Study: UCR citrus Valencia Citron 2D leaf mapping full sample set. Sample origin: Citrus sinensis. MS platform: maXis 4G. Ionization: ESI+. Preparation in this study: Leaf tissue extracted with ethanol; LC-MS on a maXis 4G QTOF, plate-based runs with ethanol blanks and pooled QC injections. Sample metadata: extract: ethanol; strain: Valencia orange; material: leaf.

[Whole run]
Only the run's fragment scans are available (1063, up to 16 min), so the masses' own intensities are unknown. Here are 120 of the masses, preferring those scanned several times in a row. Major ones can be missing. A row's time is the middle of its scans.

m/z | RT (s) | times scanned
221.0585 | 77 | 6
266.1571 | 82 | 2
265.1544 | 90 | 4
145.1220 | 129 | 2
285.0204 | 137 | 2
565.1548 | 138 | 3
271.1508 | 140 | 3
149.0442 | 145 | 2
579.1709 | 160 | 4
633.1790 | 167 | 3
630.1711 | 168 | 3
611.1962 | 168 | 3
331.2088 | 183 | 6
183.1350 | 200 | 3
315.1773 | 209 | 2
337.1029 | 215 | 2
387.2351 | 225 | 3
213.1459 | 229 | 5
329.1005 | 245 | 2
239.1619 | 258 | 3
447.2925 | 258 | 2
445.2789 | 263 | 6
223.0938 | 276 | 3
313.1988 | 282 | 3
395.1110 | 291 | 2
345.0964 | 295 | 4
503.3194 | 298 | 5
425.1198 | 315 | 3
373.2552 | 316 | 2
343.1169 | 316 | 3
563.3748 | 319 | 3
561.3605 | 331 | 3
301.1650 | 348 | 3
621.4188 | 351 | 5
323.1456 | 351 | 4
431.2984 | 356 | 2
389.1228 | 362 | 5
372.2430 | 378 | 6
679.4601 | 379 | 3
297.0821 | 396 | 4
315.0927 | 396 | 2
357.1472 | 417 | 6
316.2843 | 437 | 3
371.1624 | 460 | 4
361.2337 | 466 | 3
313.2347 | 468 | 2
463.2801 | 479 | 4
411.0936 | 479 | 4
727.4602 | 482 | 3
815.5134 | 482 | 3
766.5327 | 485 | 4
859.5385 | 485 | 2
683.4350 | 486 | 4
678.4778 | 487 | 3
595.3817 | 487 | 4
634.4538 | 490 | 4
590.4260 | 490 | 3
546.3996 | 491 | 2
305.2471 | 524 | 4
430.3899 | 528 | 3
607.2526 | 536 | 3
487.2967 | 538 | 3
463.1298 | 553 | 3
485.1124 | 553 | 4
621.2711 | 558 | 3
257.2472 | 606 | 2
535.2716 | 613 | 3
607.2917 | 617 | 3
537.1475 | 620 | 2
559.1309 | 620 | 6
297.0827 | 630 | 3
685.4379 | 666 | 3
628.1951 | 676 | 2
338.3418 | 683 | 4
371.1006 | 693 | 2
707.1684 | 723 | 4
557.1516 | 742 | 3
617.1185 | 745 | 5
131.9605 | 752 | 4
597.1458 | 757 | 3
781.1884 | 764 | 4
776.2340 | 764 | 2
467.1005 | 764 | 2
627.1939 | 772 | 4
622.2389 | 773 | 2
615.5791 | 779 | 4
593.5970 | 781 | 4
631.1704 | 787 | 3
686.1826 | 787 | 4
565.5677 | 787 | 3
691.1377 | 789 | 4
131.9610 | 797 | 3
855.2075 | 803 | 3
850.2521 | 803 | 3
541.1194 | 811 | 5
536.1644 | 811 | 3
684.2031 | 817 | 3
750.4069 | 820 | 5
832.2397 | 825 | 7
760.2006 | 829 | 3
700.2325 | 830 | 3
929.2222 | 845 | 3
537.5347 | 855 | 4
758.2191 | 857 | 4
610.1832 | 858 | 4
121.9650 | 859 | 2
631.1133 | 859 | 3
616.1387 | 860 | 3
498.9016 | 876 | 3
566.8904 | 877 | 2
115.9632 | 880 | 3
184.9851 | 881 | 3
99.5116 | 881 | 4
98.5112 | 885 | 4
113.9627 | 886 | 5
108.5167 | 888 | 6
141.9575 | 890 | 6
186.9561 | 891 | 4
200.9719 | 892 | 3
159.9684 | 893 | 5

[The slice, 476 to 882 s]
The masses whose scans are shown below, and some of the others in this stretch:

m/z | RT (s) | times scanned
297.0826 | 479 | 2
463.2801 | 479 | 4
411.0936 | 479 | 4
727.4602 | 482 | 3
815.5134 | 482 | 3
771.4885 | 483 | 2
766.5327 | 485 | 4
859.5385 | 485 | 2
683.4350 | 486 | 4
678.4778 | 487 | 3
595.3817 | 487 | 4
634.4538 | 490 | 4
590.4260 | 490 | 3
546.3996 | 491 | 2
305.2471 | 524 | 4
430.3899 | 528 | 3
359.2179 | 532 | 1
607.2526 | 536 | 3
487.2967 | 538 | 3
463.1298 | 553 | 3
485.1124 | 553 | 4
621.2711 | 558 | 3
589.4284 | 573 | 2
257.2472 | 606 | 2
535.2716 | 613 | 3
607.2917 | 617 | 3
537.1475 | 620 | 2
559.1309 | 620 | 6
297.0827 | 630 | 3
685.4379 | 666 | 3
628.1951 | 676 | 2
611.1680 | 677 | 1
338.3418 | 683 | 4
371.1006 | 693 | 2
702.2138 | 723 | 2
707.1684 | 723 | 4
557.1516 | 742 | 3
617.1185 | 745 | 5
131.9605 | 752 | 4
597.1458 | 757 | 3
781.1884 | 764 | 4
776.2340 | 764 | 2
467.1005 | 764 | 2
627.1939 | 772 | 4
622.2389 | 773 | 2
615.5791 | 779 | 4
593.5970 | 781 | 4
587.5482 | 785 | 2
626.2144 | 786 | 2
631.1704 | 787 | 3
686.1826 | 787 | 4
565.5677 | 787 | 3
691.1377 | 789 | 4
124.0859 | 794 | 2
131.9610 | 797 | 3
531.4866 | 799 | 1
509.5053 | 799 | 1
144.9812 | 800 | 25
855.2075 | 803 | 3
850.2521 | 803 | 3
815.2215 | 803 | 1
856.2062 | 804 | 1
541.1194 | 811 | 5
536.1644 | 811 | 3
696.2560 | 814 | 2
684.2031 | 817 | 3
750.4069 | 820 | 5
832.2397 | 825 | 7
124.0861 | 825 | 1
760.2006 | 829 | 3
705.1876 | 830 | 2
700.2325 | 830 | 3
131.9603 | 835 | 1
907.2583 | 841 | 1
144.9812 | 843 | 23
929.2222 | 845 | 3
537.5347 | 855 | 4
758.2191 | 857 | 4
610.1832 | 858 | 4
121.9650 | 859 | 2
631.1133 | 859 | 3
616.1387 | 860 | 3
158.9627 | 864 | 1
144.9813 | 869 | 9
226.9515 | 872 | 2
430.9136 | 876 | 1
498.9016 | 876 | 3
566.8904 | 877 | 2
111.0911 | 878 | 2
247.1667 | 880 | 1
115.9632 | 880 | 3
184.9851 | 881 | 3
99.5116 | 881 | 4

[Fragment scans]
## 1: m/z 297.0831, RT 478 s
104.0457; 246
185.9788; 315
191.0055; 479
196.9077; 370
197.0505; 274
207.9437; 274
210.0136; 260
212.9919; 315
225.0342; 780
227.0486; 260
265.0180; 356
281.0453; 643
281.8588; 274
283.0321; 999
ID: Tentative composition C21H14P+. May be an in-source fragment. Much of the strong signal is not assigned to this ion.

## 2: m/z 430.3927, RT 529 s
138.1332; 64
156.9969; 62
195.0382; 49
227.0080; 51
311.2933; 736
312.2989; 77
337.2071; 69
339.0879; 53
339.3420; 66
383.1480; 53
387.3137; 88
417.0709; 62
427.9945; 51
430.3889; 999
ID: Tentative composition C25H52NO4+. This scan alone may not settle the call.

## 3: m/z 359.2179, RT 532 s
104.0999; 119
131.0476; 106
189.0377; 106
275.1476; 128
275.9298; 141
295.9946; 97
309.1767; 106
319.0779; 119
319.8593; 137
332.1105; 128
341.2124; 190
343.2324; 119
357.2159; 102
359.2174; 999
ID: Tentative composition C20H32NaO4+. This scan alone may not settle the call.

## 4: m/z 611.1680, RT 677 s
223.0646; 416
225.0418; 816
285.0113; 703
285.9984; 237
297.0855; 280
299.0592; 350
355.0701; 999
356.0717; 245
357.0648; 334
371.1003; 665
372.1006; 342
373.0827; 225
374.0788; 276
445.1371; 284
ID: Tentative composition C21H28N10O10P+. The call may need more than this one scan.

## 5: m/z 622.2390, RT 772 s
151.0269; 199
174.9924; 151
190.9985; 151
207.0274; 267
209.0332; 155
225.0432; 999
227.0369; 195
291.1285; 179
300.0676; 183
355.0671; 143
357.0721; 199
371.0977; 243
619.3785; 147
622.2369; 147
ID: Reads as siloxane background ion. This scan alone may not settle the call.

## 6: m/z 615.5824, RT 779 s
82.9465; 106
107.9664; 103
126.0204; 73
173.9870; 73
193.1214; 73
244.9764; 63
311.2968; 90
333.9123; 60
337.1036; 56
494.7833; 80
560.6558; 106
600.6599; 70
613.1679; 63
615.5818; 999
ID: Tentative composition C38H76N2NaO2+. Another ion of the same compound would help confirm this.

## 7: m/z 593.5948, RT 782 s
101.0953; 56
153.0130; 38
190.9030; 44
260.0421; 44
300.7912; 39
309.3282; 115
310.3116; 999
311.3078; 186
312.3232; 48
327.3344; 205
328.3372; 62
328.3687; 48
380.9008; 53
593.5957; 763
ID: C38H77N2O2+; most likely C38H76N2O2 as [M+H]+. No structure assigned. This scan alone may not settle the call.
Ranked candidates for C38H76N2O2 [M+H]+: 0.40 CCCCCCCCCCCCCCCCCC(=O)NCCNC(=O)CCCCCCCCCCCCCCCCC | 0.05 CC(C)CCCCCCCCCCCCCCC(=O)NCCNC(=O)CCCCCCCCCCCCCCC(C)C | 0.55 something else

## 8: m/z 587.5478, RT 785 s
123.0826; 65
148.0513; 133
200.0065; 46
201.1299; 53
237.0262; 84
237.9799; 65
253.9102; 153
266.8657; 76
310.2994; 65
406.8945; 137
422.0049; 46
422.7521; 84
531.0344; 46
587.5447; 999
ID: Tentative composition C36H72N2NaO2+. Another ion of the same compound would help confirm this.

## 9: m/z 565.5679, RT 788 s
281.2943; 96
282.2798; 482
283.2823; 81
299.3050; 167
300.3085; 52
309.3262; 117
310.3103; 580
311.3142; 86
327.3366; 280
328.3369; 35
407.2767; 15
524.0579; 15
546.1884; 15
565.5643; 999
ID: Assigned ions: 327.3366 C20H43N2O+, 310.3103 C20H40NO+, 282.2798 C18H36NO+. Likely N-[2-(hexadecanoylamino)ethyl]octadecanamide, CCCCCCCCCCCCCCCCCC(=O)NCCNC(=O)CCCCCCCCCCCCCCC or a close isomer (C36H72N2O2, [M+H]+).

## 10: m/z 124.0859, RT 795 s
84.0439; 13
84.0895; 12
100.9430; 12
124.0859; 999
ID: The ion is C6H10N3+. This scan alone may not settle the call.

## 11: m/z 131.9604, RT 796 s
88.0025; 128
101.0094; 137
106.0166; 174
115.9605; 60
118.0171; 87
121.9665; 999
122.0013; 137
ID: Reads as inorganic or metal-containing ion. This scan alone may not settle the call.

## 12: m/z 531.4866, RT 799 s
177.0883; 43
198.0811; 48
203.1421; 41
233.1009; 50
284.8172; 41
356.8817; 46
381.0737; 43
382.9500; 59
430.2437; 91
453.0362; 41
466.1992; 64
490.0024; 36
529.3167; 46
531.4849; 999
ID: The ion is C32H64N2NaO2+. Another ion of the same compound would help confirm this.

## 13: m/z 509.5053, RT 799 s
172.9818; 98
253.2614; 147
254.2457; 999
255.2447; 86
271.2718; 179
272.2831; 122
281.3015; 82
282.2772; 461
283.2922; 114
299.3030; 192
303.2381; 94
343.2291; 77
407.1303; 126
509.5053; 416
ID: [M+H]+ of C32H64N2O2; a weak lead is N-[2-(tetradecanoylamino)ethyl]hexadecanamide, CCCCCCCCCCCCCCCC(=O)NCCNC(=O)CCCCCCCCCCCCC or something close to it. This scan alone may not settle the call.

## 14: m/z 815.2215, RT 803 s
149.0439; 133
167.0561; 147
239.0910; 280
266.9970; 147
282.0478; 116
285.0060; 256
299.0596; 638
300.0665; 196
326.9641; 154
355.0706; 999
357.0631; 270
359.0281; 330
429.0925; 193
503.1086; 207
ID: Reads as siloxane background ion. This scan alone may not settle the call.

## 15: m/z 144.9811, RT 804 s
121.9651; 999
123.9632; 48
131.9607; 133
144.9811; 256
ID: Reads as inorganic or metal-containing ion.

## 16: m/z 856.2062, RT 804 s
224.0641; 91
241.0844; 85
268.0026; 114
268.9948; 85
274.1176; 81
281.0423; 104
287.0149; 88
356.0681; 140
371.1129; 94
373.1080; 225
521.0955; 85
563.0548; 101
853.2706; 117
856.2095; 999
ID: Tentative composition C42H40NaO18+. What was isolated is the M+1 isotope of that ion.

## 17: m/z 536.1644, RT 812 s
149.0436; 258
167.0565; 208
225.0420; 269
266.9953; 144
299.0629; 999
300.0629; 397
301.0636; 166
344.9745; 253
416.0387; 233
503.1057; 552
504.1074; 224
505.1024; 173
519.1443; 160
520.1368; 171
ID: Reads as siloxane background ion.

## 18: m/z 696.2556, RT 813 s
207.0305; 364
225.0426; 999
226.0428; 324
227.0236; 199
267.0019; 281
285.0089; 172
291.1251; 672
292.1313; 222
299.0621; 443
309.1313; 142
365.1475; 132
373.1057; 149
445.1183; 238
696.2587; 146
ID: Reads as siloxane background ion. This scan alone may not settle the call.

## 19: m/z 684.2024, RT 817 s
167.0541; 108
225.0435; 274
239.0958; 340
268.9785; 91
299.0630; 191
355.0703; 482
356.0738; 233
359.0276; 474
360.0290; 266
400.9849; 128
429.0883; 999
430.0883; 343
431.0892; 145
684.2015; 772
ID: Reads as siloxane background ion. This scan alone may not settle the call.

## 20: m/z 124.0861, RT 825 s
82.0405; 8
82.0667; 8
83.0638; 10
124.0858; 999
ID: Tentative composition C6H10N3+.

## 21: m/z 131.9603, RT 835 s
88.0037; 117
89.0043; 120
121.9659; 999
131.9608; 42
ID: Reads as inorganic or metal-containing ion. This scan alone may not settle the call.

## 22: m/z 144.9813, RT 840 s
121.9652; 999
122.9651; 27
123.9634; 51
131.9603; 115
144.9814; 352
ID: Reads as inorganic or metal-containing ion.

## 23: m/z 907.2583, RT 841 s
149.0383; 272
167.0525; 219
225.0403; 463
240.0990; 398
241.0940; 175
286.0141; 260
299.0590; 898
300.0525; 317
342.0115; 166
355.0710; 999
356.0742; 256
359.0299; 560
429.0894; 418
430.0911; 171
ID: Reads as siloxane background ion. This scan alone may not settle the call.

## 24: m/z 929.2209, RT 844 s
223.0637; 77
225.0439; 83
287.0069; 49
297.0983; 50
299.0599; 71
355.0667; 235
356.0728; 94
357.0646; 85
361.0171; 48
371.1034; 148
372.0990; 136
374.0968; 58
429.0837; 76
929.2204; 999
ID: Reads as siloxane background ion. This scan alone may not settle the call.

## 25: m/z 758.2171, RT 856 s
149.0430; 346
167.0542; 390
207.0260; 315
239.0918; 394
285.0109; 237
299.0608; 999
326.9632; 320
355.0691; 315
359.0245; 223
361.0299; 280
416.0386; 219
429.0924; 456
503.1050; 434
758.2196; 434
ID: Reads as siloxane background ion. This scan alone may not settle the call.

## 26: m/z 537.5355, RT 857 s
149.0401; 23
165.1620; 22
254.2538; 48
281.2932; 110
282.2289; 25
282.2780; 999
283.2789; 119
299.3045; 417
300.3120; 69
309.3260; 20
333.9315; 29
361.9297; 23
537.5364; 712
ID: [M+H]+ of C34H68N2O2; a weak lead is N-[2-(hexadecanoylamino)ethyl]hexadecanamide, CCCCCCCCCCCCCCCC(=O)NCCNC(=O)CCCCCCCCCCCCCCC or something close to it.

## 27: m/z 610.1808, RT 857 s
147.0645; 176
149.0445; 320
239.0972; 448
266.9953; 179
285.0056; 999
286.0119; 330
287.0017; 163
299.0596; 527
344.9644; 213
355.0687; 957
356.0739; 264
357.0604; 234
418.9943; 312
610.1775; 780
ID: Reads as siloxane background ion. This scan alone may not settle the call.

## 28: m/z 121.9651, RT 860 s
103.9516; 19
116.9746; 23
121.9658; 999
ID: Reads as inorganic or metal-containing ion. This scan alone may not settle the call.

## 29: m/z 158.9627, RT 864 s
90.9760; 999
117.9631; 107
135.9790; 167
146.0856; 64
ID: Reads as salt cluster ion.

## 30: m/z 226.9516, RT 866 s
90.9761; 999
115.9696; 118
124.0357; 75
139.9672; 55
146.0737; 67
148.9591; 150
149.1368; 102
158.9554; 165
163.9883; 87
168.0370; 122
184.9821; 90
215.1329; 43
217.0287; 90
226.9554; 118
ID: Reads as salt cluster ion. This scan alone may not settle the call.

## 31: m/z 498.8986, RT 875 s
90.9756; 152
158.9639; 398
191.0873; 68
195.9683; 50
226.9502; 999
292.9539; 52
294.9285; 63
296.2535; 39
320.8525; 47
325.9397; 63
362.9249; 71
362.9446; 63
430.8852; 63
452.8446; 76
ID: Reads as salt cluster ion.

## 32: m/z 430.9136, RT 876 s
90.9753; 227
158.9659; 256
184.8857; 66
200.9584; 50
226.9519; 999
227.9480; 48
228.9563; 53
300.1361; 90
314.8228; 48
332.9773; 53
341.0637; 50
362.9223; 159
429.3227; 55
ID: Reads as salt cluster ion.

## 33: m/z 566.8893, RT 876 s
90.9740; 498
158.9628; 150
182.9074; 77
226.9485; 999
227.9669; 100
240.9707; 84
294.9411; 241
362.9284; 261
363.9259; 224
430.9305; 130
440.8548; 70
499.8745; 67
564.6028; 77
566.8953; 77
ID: Reads as salt cluster ion.

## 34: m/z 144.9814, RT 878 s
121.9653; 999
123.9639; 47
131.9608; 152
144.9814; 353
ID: Reads as inorganic or metal-containing ion.

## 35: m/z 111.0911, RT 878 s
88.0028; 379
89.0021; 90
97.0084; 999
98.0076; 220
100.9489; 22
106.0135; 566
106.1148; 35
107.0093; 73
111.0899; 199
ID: Tentative composition C6H11N2+. This scan alone may not settle the call. Much of the strong signal is not assigned to this ion.

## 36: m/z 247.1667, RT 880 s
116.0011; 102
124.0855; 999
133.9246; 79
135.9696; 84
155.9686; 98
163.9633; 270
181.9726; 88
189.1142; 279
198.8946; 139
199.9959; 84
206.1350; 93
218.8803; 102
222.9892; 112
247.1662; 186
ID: The ion is C12H19N6+. This scan alone may not settle the call.

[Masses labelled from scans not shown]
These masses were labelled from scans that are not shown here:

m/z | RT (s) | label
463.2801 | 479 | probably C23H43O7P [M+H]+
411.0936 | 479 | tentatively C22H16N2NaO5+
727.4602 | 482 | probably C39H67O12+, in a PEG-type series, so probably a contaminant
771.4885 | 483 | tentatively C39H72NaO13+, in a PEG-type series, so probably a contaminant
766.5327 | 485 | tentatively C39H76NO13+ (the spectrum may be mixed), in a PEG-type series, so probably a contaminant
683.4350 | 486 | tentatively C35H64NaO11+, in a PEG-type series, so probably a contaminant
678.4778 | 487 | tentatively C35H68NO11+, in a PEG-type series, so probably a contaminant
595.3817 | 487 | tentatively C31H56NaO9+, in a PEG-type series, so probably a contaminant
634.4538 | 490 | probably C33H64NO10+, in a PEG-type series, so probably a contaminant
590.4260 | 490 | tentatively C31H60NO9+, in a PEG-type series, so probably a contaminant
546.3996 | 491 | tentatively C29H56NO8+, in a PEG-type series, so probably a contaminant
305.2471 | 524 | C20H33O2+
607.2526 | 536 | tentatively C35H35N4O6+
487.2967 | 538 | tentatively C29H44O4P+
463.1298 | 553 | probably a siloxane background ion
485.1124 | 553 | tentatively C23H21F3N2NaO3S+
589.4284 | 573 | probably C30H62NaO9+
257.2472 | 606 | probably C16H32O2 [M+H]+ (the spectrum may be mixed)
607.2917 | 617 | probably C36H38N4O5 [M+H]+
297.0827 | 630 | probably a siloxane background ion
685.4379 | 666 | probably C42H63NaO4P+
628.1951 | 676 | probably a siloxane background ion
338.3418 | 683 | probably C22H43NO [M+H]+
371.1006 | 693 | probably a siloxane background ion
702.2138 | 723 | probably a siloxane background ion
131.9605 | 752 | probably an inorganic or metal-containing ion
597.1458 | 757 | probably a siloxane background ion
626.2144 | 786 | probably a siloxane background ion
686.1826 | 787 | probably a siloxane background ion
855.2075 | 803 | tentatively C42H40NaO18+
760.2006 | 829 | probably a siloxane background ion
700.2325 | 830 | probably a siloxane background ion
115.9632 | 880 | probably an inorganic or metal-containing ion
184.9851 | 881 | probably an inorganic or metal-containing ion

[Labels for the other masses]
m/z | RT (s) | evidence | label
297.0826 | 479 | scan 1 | tentatively C21H14P+ (the spectrum may be mixed)
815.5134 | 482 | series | likely an ethoxylated polymer, one of a series with steps of C2H4O
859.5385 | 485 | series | likely an ethoxylated polymer, one of a series with steps of C2H4O
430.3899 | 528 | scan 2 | tentatively C25H52NO4+
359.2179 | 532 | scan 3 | tentatively C20H32NaO4+
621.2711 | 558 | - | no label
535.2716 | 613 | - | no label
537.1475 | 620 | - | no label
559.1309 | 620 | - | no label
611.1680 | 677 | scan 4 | tentatively C21H28N10O10P+
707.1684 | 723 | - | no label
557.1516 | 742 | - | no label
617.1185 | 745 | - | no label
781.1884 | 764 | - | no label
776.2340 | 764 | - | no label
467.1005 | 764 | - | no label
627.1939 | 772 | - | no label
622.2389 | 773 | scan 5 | probably a siloxane background ion
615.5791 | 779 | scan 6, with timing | probably [M+Na]+ of the molecule that gives 593.5970 (C38H76N2O2)
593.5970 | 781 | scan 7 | probably C38H76N2O2 [M+H]+
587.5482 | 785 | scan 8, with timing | probably [M+Na]+ of the molecule that gives 565.5677 (likely N-[2-(hexadecanoylamino)ethyl]octadecanamide or an isomer), usually a lab contaminant
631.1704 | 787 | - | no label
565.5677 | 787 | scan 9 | likely N-[2-(hexadecanoylamino)ethyl]octadecanamide or an isomer, C36H72N2O2 [M+H]+, usually a lab contaminant
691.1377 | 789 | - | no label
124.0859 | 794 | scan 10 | probably C6H10N3+
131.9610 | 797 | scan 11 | probably an inorganic or metal-containing ion
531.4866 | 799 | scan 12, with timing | probably [M+Na]+ of the molecule that gives 509.5053 (C32H64N2O2), usually a lab contaminant
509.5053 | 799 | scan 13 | tentatively N-[2-(tetradecanoylamino)ethyl]hexadecanamide or an isomer, C32H64N2O2 [M+H]+, usually a lab contaminant
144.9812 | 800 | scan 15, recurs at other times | probably an inorganic or metal-containing ion (perhaps background, or a peak's tail)
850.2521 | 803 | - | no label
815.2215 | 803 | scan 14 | probably a siloxane background ion
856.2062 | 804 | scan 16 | perhaps an isotope peak of C42H40NaO18+
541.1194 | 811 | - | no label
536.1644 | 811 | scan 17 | probably a siloxane background ion
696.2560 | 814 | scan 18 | probably a siloxane background ion
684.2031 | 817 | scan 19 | probably a siloxane background ion
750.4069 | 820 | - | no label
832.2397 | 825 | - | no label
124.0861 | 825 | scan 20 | tentatively C6H10N3+
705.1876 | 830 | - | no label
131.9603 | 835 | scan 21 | probably an inorganic or metal-containing ion
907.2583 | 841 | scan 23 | probably a siloxane background ion
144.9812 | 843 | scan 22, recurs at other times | probably an inorganic or metal-containing ion (perhaps background, or a peak's tail)
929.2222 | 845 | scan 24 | probably a siloxane background ion
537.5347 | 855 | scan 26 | tentatively N-[2-(hexadecanoylamino)ethyl]hexadecanamide or an isomer, C34H68N2O2 [M+H]+, usually a lab contaminant
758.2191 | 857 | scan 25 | probably a siloxane background ion
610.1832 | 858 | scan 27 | probably a siloxane background ion
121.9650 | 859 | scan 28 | probably an inorganic or metal-containing ion
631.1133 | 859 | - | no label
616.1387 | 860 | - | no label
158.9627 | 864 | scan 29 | probably a salt cluster ion
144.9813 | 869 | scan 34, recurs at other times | probably an inorganic or metal-containing ion (perhaps background, or a peak's tail)
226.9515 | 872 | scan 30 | probably a salt cluster ion
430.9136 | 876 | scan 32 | probably a salt cluster ion
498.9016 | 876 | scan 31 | probably a salt cluster ion
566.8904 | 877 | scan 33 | probably a salt cluster ion
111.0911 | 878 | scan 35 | tentatively C6H11N2+ (the spectrum may be mixed)
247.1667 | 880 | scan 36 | probably C12H19N6+
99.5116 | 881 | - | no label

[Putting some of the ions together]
- At 781 s, 2 masses probably come from one molecule, C38H76N2O2: 593.5970 [M+H]+ and 615.5791 [M+Na]+.
- At 787 s, 2 masses probably come from one molecule, likely N-[2-(hexadecanoylamino)ethyl]octadecanamide or an isomer (C36H72N2O2), usually a lab contaminant: 565.5677 [M+H]+ and 587.5482 [M+Na]+.
- At 799 s, 2 masses probably come from one molecule, tentatively N-[2-(tetradecanoylamino)ethyl]hexadecanamide or an isomer (C32H64N2O2), usually a lab contaminant: 509.5053 [M+H]+ and 531.4866 [M+Na]+.